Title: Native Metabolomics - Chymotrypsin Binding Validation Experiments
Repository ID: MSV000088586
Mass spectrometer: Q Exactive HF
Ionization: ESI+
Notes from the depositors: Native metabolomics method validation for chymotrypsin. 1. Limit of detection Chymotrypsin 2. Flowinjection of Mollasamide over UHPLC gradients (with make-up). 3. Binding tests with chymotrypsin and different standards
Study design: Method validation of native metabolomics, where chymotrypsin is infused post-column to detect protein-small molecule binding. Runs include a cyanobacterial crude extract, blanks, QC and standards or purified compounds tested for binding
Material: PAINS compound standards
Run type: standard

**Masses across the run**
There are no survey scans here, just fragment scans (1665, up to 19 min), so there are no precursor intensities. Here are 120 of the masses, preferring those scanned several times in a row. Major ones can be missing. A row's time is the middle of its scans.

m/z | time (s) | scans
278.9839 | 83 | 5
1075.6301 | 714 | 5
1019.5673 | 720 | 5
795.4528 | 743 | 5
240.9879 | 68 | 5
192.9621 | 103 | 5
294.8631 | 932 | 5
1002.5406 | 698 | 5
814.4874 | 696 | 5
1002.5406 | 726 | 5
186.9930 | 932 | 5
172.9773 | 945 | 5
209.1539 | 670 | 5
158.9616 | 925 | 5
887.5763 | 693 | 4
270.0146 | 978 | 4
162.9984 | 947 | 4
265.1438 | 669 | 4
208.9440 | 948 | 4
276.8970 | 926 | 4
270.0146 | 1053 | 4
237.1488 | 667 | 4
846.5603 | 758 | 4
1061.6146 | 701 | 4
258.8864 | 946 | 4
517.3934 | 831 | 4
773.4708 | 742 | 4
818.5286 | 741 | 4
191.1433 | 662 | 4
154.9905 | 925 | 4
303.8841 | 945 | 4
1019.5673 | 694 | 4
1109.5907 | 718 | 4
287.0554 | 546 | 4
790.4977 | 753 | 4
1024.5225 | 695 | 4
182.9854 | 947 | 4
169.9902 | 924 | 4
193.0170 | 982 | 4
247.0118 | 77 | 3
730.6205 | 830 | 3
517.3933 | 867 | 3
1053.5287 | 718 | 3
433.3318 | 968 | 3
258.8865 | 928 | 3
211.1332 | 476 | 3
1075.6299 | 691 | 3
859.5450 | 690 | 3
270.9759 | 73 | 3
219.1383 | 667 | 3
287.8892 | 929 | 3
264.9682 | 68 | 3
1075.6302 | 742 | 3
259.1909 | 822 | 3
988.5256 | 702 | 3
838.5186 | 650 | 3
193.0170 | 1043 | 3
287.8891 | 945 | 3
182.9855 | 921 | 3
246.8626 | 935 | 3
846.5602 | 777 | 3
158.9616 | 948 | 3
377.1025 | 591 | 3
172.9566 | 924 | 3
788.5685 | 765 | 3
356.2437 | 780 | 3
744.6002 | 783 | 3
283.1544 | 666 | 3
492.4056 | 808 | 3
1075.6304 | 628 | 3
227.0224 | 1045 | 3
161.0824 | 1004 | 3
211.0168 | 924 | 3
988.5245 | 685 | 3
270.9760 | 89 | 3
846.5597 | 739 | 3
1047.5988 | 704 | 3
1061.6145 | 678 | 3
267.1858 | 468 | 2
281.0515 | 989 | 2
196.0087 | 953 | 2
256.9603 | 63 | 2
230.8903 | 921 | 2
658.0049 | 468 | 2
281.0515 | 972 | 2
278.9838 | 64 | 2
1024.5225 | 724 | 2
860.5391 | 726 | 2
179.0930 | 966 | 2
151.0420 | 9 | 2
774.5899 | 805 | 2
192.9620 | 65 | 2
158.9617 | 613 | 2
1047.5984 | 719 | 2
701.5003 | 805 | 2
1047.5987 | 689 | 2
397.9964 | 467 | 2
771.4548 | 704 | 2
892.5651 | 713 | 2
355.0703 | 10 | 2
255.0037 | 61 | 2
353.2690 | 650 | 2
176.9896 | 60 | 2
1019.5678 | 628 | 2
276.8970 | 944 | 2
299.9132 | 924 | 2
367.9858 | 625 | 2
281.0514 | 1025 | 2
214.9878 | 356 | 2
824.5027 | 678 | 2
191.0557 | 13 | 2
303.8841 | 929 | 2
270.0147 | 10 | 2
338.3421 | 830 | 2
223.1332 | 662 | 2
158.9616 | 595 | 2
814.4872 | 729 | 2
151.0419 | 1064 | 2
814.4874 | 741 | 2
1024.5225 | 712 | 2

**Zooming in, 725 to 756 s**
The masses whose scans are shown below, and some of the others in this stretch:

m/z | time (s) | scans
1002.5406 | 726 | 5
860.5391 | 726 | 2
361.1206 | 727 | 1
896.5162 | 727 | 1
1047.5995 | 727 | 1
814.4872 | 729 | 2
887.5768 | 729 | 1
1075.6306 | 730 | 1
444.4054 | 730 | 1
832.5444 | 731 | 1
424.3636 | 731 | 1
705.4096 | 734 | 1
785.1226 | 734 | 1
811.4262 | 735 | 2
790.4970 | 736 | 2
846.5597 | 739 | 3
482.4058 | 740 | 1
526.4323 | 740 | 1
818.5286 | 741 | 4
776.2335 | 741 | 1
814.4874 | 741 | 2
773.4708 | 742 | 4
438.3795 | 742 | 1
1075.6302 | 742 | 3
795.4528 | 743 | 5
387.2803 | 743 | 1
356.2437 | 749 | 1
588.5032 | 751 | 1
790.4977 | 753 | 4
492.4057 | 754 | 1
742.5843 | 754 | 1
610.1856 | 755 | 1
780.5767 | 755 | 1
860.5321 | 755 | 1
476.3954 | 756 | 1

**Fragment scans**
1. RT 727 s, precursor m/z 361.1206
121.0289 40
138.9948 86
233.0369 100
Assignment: [M+H]+ of C20H21ClO4, probably Fenofibrate, CC(C)OC(=O)C(C)(C)Oc1ccc(C(=O)c2ccc(Cl)cc2)cc1. Estimated probability 0.71. Likely class: Benzene and substituted derivatives.
Chance of each structure for C20H21ClO4 [M+H]+: Fenofibrate, CC(C)OC(=O)C(C)(C)Oc1ccc(C(=O)c2ccc(Cl)cc2)cc1 0.71; propyl 2-[4-(4-chlorobenzoyl)phenoxy]-2-methylpropanoate, CCCOC(=O)C(C)(C)Oc1ccc(C(=O)c2ccc(Cl)cc2)cc1 0.05; CC(C)OC(=O)C(C)(C)Oc1ccc(C(=O)c2cccc(Cl)c2)cc1 0.03; something else 0.21
Peak assignments: 121.0289 C7H5O2+; 138.9948 C7H4ClO+ from *C(=O)c1ccc(Cl)cc1; 233.0369 C13H10ClO2+ from *Oc1ccc(C(=O)c2ccc(Cl)cc2)cc1

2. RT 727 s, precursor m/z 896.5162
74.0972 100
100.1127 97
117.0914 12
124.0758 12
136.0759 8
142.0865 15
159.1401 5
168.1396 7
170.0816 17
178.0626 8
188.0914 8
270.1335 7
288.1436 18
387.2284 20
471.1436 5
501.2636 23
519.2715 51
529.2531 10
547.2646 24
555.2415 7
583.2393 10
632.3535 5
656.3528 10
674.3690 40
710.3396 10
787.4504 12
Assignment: By mass alone: 170.0816 C8H12NO3+, 142.0865 C7H12NO2+, 136.0759 C8H10NO+, 124.0758 C7H10NO+, 117.0914 C6H13O2+, 100.1127 C6H14N+, 74.0972 C4H12N+. No confident formula. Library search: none.

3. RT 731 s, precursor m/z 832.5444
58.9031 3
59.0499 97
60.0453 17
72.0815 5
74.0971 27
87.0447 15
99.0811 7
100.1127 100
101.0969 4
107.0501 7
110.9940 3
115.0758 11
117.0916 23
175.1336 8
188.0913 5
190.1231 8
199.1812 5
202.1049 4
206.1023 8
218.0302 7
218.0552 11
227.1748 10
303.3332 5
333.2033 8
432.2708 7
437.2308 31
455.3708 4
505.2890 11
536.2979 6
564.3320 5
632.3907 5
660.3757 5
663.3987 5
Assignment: By mass alone: 117.0916 C6H13O2+, 115.0758 C6H11O2+, 100.1127 C6H14N+, 99.0811 C6H11O+, 87.0447 C4H7O2+, 74.0971 C4H12N+. No confident formula. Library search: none.

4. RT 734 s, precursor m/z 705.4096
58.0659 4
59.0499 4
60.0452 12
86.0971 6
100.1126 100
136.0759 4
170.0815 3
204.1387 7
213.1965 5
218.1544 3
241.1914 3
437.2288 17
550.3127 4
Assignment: By mass alone: 100.1126 C6H14N+, 86.0971 C5H12N+. No confident formula. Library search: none.

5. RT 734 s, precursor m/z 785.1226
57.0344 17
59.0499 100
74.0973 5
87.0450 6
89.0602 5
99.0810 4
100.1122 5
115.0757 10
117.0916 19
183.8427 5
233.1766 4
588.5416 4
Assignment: By mass alone: 117.0916 C6H13O2+, 115.0757 C6H11O2+. No confident formula. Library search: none.

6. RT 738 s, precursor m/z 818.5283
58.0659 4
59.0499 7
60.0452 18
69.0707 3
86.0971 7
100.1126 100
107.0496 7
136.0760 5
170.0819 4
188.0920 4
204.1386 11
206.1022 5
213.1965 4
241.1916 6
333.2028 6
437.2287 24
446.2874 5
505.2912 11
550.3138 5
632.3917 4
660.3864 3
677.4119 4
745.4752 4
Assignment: By mass alone: 107.0496 C7H7O+, 100.1126 C6H14N+, 86.0971 C5H12N+. No confident formula. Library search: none.

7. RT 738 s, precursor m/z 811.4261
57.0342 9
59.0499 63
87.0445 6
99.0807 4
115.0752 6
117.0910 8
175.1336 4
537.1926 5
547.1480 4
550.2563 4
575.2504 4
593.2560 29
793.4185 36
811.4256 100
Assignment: Neutral losses: H2O to 793.4185. By mass alone: 99.0807 C6H11O+, 87.0445 C4H7O2+. No confident formula. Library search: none.

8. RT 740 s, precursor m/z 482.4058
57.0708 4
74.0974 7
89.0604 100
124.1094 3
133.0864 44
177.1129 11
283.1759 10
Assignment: C25H56NO7+; most likely C25H52O7 as [M+NH4]+. No structure assigned. Estimated probability 0.93.
Chance of each structure for C25H52O7 [M+NH4]+: CCCCCCCCCCCCCOCCOCCOCCOCCOCCOCCO 0.21; CCCCCCCCCCCC(C)OCCOCCOCCOCCOCCOCCO (in silico) 0.12; CC(C)CCCCCCCCCCOCCOCCOCCOCCOCCOCCO 0.03; something else 0.64
Peak assignments: 57.0708 C4H9+; 283.1759 C12H27O7+

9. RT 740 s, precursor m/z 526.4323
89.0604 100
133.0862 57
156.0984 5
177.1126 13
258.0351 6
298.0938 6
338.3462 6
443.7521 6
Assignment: C27H60NO8+; most likely C27H56O8 as [M+NH4]+. No structure assigned. Estimated probability 0.94. Likely class: Organooxygen compounds.
Chance of each structure for C27H56O8 [M+NH4]+: CCCCCCCCCCCCCOCCOCCOCCOCCOCCOCCOCCO 0.19; CCCCCCCCCCCC(C)OCCOCCOCCOCCOCCOCCOCCO (in silico) 0.10; something else 0.71

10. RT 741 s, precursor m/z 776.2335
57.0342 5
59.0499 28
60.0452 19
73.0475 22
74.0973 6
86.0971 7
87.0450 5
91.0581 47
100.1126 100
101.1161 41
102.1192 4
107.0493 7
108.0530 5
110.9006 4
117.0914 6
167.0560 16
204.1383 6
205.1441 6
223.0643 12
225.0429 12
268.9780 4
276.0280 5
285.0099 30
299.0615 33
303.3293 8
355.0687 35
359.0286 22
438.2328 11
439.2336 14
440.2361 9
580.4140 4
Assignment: By mass alone: 117.0914 C6H13O2+, 107.0493 C7H7O+, 100.1126 C6H14N+, 86.0971 C5H12N+. No confident formula. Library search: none.

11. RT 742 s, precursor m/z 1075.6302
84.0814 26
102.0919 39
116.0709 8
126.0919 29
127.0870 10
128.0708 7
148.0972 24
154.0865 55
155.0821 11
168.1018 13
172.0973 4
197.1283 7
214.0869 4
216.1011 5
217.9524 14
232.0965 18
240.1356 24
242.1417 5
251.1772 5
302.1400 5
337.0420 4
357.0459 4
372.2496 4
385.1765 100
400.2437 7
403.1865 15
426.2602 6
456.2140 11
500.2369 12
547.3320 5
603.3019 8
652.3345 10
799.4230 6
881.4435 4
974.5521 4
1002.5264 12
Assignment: [M+NH4]+ of C53H83N7O15; a weak lead is C=C1C(=O)NC(C)C(=O)N(C)C(C)C(=O)NC(C(OC(=O)C(NC(=O)CC)C(OC(C)(C)C)C(C)C)C(C)C)C(=O)N(C)C(C(C)OC)C(=O)OC(C(C)C)C(NC(C)=O)C(=O)OC(Cc2ccccc2)C(=O)N1C or something close to it. Estimated probability 0.52.
Chance of each structure for C53H83N7O15 [M+NH4]+: C=C1C(=O)NC(C)C(=O)N(C)C(C)C(=O)NC(C(OC(=O)C(NC(=O)CC)C(OC(C)(C)C)C(C)C)C(C)C)C(=O)N(C)C(C(C)OC)C(=O)OC(C(C)C)C(NC(C)=O)C(=O)OC(Cc2ccccc2)C(=O)N1C 0.35; something else 0.65
Peak assignments: 84.0814 C5H10N+; 102.0919 C5H12NO+; 116.0709 C5H10NO2+; 126.0919 C7H12NO+; 127.0870 C6H11N2O+; 128.0708 C6H10NO2+; 148.0972 C6H14NO3+; 154.0865 C8H12NO2+; 155.0821 C7H11N2O2+; 168.1018 C9H14NO2+; 172.0973 C8H14NO3+; 214.0869 C13H12NO2+; 232.0965 C11H12N4O2+•; 240.1356 C11H18N3O3+; 251.1772 C14H23N2O2+; 302.1400 C17H20NO4+; 385.1765 C21H25N2O5+; 456.2140 C24H30N3O6+; 799.4230 C35H59N8O13+

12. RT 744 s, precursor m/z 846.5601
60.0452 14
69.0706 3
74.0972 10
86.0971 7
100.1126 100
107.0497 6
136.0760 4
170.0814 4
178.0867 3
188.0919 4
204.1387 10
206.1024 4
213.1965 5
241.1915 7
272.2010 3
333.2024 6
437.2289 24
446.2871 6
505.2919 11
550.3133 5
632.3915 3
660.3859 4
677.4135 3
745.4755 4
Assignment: By mass alone: 107.0497 C7H7O+, 100.1126 C6H14N+, 86.0971 C5H12N+, 74.0972 C4H12N+. No confident formula. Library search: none.

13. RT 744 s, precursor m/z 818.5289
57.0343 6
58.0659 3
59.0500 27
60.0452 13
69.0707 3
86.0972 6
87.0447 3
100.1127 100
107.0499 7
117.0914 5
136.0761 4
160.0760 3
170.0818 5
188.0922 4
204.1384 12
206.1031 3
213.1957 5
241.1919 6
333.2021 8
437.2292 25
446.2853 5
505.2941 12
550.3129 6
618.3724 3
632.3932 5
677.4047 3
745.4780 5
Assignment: By mass alone: 117.0914 C6H13O2+, 107.0499 C7H7O+, 100.1127 C6H14N+, 86.0972 C5H12N+. No confident formula. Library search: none.

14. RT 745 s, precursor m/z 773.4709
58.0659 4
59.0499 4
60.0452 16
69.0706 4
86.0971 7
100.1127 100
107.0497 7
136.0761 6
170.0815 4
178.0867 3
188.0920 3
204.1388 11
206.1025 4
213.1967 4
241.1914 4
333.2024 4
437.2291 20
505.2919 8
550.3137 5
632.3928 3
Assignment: Ion formula probably C41H65N4O10+. Estimated probability 0.59.
Chance of each structure for C41H64N4O10 [M+H]+: Cymodepsipeptide, CC(C)=CCOc1ccc(CC2NC(=O)C(CC(C)C)OC(=O)C(C(C)C)OC(=O)C(CO)NC(=O)C(CC(C)C)NC(=O)C(CC(C)C)N(C)C2=O)cc1 0.11; something else 0.89
Peak assignments: 60.0452 C2H6NO+; 86.0971 C5H12N+; 100.1127 C6H14N+; 107.0497 C7H7O+; 136.0761 C8H10NO+; 170.0815 C8H12NO3+; 204.1388 C13H18NO+; 206.1025 C8H16NO5+; 213.1967 C12H25N2O+; 333.2024 C15H29N2O6+; 437.2291 C22H33N2O7+; 505.2919 C27H41N2O7+; 550.3137 C28H44N3O8+

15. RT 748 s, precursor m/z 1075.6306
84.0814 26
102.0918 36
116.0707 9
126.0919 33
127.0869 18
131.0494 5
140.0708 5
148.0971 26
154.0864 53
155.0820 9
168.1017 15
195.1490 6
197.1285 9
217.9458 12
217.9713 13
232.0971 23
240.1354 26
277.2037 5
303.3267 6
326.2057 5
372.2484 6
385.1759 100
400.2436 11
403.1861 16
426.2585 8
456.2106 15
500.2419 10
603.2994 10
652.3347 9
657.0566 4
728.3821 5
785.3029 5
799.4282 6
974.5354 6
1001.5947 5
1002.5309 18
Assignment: [M+NH4]+ of C53H83N7O15; a weak lead is C=C1C(=O)NC(C)C(=O)N(C)C(C)C(=O)NC(C(OC(=O)C(NC(=O)CC)C(OC(C)(C)C)C(C)C)C(C)C)C(=O)N(C)C(C(C)OC)C(=O)OC(C(C)C)C(NC(C)=O)C(=O)OC(Cc2ccccc2)C(=O)N1C or something close to it. Estimated probability 0.52.
Chance of each structure for C53H83N7O15 [M+NH4]+: C=C1C(=O)NC(C)C(=O)N(C)C(C)C(=O)NC(C(OC(=O)C(NC(=O)CC)C(OC(C)(C)C)C(C)C)C(C)C)C(=O)N(C)C(C(C)OC)C(=O)OC(C(C)C)C(NC(C)=O)C(=O)OC(Cc2ccccc2)C(=O)N1C 0.35; something else 0.65
Peak assignments: 84.0814 C5H10N+; 102.0918 C5H12NO+; 116.0707 C5H10NO2+; 126.0919 C7H12NO+; 127.0869 C6H11N2O+; 131.0494 C9H7O+; 140.0708 C7H10NO2+; 148.0971 C6H14NO3+; 154.0864 C8H12NO2+; 155.0820 C7H11N2O2+; 168.1017 C9H14NO2+; 197.1285 C10H17N2O2+; 232.0971 C13H14NO3+; 240.1354 C11H18N3O3+; 277.2037 C15H25N4O+; 385.1759 C19H23N5O4+•; 403.1861 C17H23N8O4+; 426.2585 C16H36N5O8+; 652.3347 C33H50NO12+; 974.5354 C49H76N5O15+; 1001.5947 C50H81N8O13+ (loss of C3H6O2)

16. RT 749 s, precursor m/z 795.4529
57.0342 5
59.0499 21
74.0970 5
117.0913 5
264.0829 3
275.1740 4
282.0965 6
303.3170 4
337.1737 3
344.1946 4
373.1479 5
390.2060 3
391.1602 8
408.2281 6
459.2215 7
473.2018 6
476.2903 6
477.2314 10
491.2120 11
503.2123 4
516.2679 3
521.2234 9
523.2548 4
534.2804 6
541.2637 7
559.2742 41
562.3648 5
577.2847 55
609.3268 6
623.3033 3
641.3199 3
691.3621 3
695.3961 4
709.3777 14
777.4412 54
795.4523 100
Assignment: By mass alone: 117.0913 C6H13O2+, 74.0970 C4H12N+. No confident formula. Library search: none.

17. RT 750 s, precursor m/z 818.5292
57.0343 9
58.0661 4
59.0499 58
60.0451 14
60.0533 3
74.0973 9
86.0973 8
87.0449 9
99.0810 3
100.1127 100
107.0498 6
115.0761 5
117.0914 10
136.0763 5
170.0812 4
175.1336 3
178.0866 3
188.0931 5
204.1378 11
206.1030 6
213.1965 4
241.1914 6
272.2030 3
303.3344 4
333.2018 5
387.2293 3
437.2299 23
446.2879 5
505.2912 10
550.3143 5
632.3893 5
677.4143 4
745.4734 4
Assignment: By mass alone: 136.0763 C8H10NO+, 117.0914 C6H13O2+, 115.0761 C6H11O2+, 107.0498 C7H7O+, 100.1127 C6H14N+. No confident formula. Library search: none.

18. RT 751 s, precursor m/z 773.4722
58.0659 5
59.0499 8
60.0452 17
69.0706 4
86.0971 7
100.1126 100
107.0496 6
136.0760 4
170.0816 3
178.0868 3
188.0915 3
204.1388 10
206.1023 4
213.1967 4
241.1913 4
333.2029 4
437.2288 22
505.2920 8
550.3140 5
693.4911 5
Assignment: Ion formula probably C41H65N4O10+. Estimated probability 0.59.
Chance of each structure for C41H64N4O10 [M+H]+: Cymodepsipeptide, CC(C)=CCOc1ccc(CC2NC(=O)C(CC(C)C)OC(=O)C(C(C)C)OC(=O)C(CO)NC(=O)C(CC(C)C)NC(=O)C(CC(C)C)N(C)C2=O)cc1 0.11; something else 0.89
Peak assignments: 58.0659 C3H8N+; 59.0499 C3H7O+; 60.0452 C2H6NO+; 69.0706 C5H9+; 86.0971 C5H12N+; 100.1126 C6H14N+; 107.0496 C7H7O+; 136.0760 C8H10NO+; 204.1388 C13H18NO+; 213.1967 C12H25N2O+; 333.2029 C15H29N2O6+; 437.2288 C22H33N2O7+; 505.2920 C27H41N2O7+; 550.3140 C28H44N3O8+

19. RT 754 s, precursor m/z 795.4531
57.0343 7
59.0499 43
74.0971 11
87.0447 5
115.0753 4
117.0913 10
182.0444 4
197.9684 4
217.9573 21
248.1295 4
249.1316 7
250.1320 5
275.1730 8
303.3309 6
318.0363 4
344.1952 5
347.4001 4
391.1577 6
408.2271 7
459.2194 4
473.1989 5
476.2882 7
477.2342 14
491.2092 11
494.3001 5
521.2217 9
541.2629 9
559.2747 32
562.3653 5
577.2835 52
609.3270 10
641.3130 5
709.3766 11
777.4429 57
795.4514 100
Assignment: Neutral losses: H2O to 777.4429. By mass alone: 117.0913 C6H13O2+, 87.0447 C4H7O2+, 74.0971 C4H12N+. No confident formula. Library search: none.

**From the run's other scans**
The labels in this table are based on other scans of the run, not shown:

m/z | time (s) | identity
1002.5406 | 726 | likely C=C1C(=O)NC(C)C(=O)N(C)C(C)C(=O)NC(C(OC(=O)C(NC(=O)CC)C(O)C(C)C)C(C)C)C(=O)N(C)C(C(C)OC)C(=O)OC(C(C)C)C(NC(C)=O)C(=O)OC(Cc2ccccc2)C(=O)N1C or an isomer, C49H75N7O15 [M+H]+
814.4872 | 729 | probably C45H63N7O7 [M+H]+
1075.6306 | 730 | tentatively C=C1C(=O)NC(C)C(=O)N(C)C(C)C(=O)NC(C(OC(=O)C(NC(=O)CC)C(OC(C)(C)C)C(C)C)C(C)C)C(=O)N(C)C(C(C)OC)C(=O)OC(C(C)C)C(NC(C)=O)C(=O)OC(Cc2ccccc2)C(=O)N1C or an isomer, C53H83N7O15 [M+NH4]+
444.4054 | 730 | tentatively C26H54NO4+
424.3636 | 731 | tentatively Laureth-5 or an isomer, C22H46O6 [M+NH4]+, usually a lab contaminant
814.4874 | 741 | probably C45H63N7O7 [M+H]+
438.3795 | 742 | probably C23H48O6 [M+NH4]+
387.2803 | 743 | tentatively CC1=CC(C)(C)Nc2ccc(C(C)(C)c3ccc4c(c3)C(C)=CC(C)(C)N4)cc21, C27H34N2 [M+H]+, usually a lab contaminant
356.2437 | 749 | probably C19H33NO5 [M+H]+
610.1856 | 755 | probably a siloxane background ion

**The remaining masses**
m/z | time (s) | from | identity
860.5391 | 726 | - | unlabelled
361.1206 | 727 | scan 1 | likely Fenofibrate, C20H21ClO4 [M+H]+
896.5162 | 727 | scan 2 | unlabelled
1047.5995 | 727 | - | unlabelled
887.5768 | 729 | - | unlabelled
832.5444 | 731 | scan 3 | unlabelled
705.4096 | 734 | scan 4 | unlabelled
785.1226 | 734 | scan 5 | unlabelled
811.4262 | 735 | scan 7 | unlabelled
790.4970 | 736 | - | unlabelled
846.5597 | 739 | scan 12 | unlabelled
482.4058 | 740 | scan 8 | probably C25H52O7 [M+NH4]+
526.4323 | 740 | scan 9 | probably C27H56O8 [M+NH4]+
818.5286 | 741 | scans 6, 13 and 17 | unlabelled
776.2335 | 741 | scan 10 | unlabelled
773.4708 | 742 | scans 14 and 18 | tentatively C41H65N4O10+
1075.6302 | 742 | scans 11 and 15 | tentatively C=C1C(=O)NC(C)C(=O)N(C)C(C)C(=O)NC(C(OC(=O)C(NC(=O)CC)C(OC(C)(C)C)C(C)C)C(C)C)C(=O)N(C)C(C(C)OC)C(=O)OC(C(C)C)C(NC(C)=O)C(=O)OC(Cc2ccccc2)C(=O)N1C or an isomer, C53H83N7O15 [M+NH4]+
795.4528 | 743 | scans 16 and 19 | unlabelled
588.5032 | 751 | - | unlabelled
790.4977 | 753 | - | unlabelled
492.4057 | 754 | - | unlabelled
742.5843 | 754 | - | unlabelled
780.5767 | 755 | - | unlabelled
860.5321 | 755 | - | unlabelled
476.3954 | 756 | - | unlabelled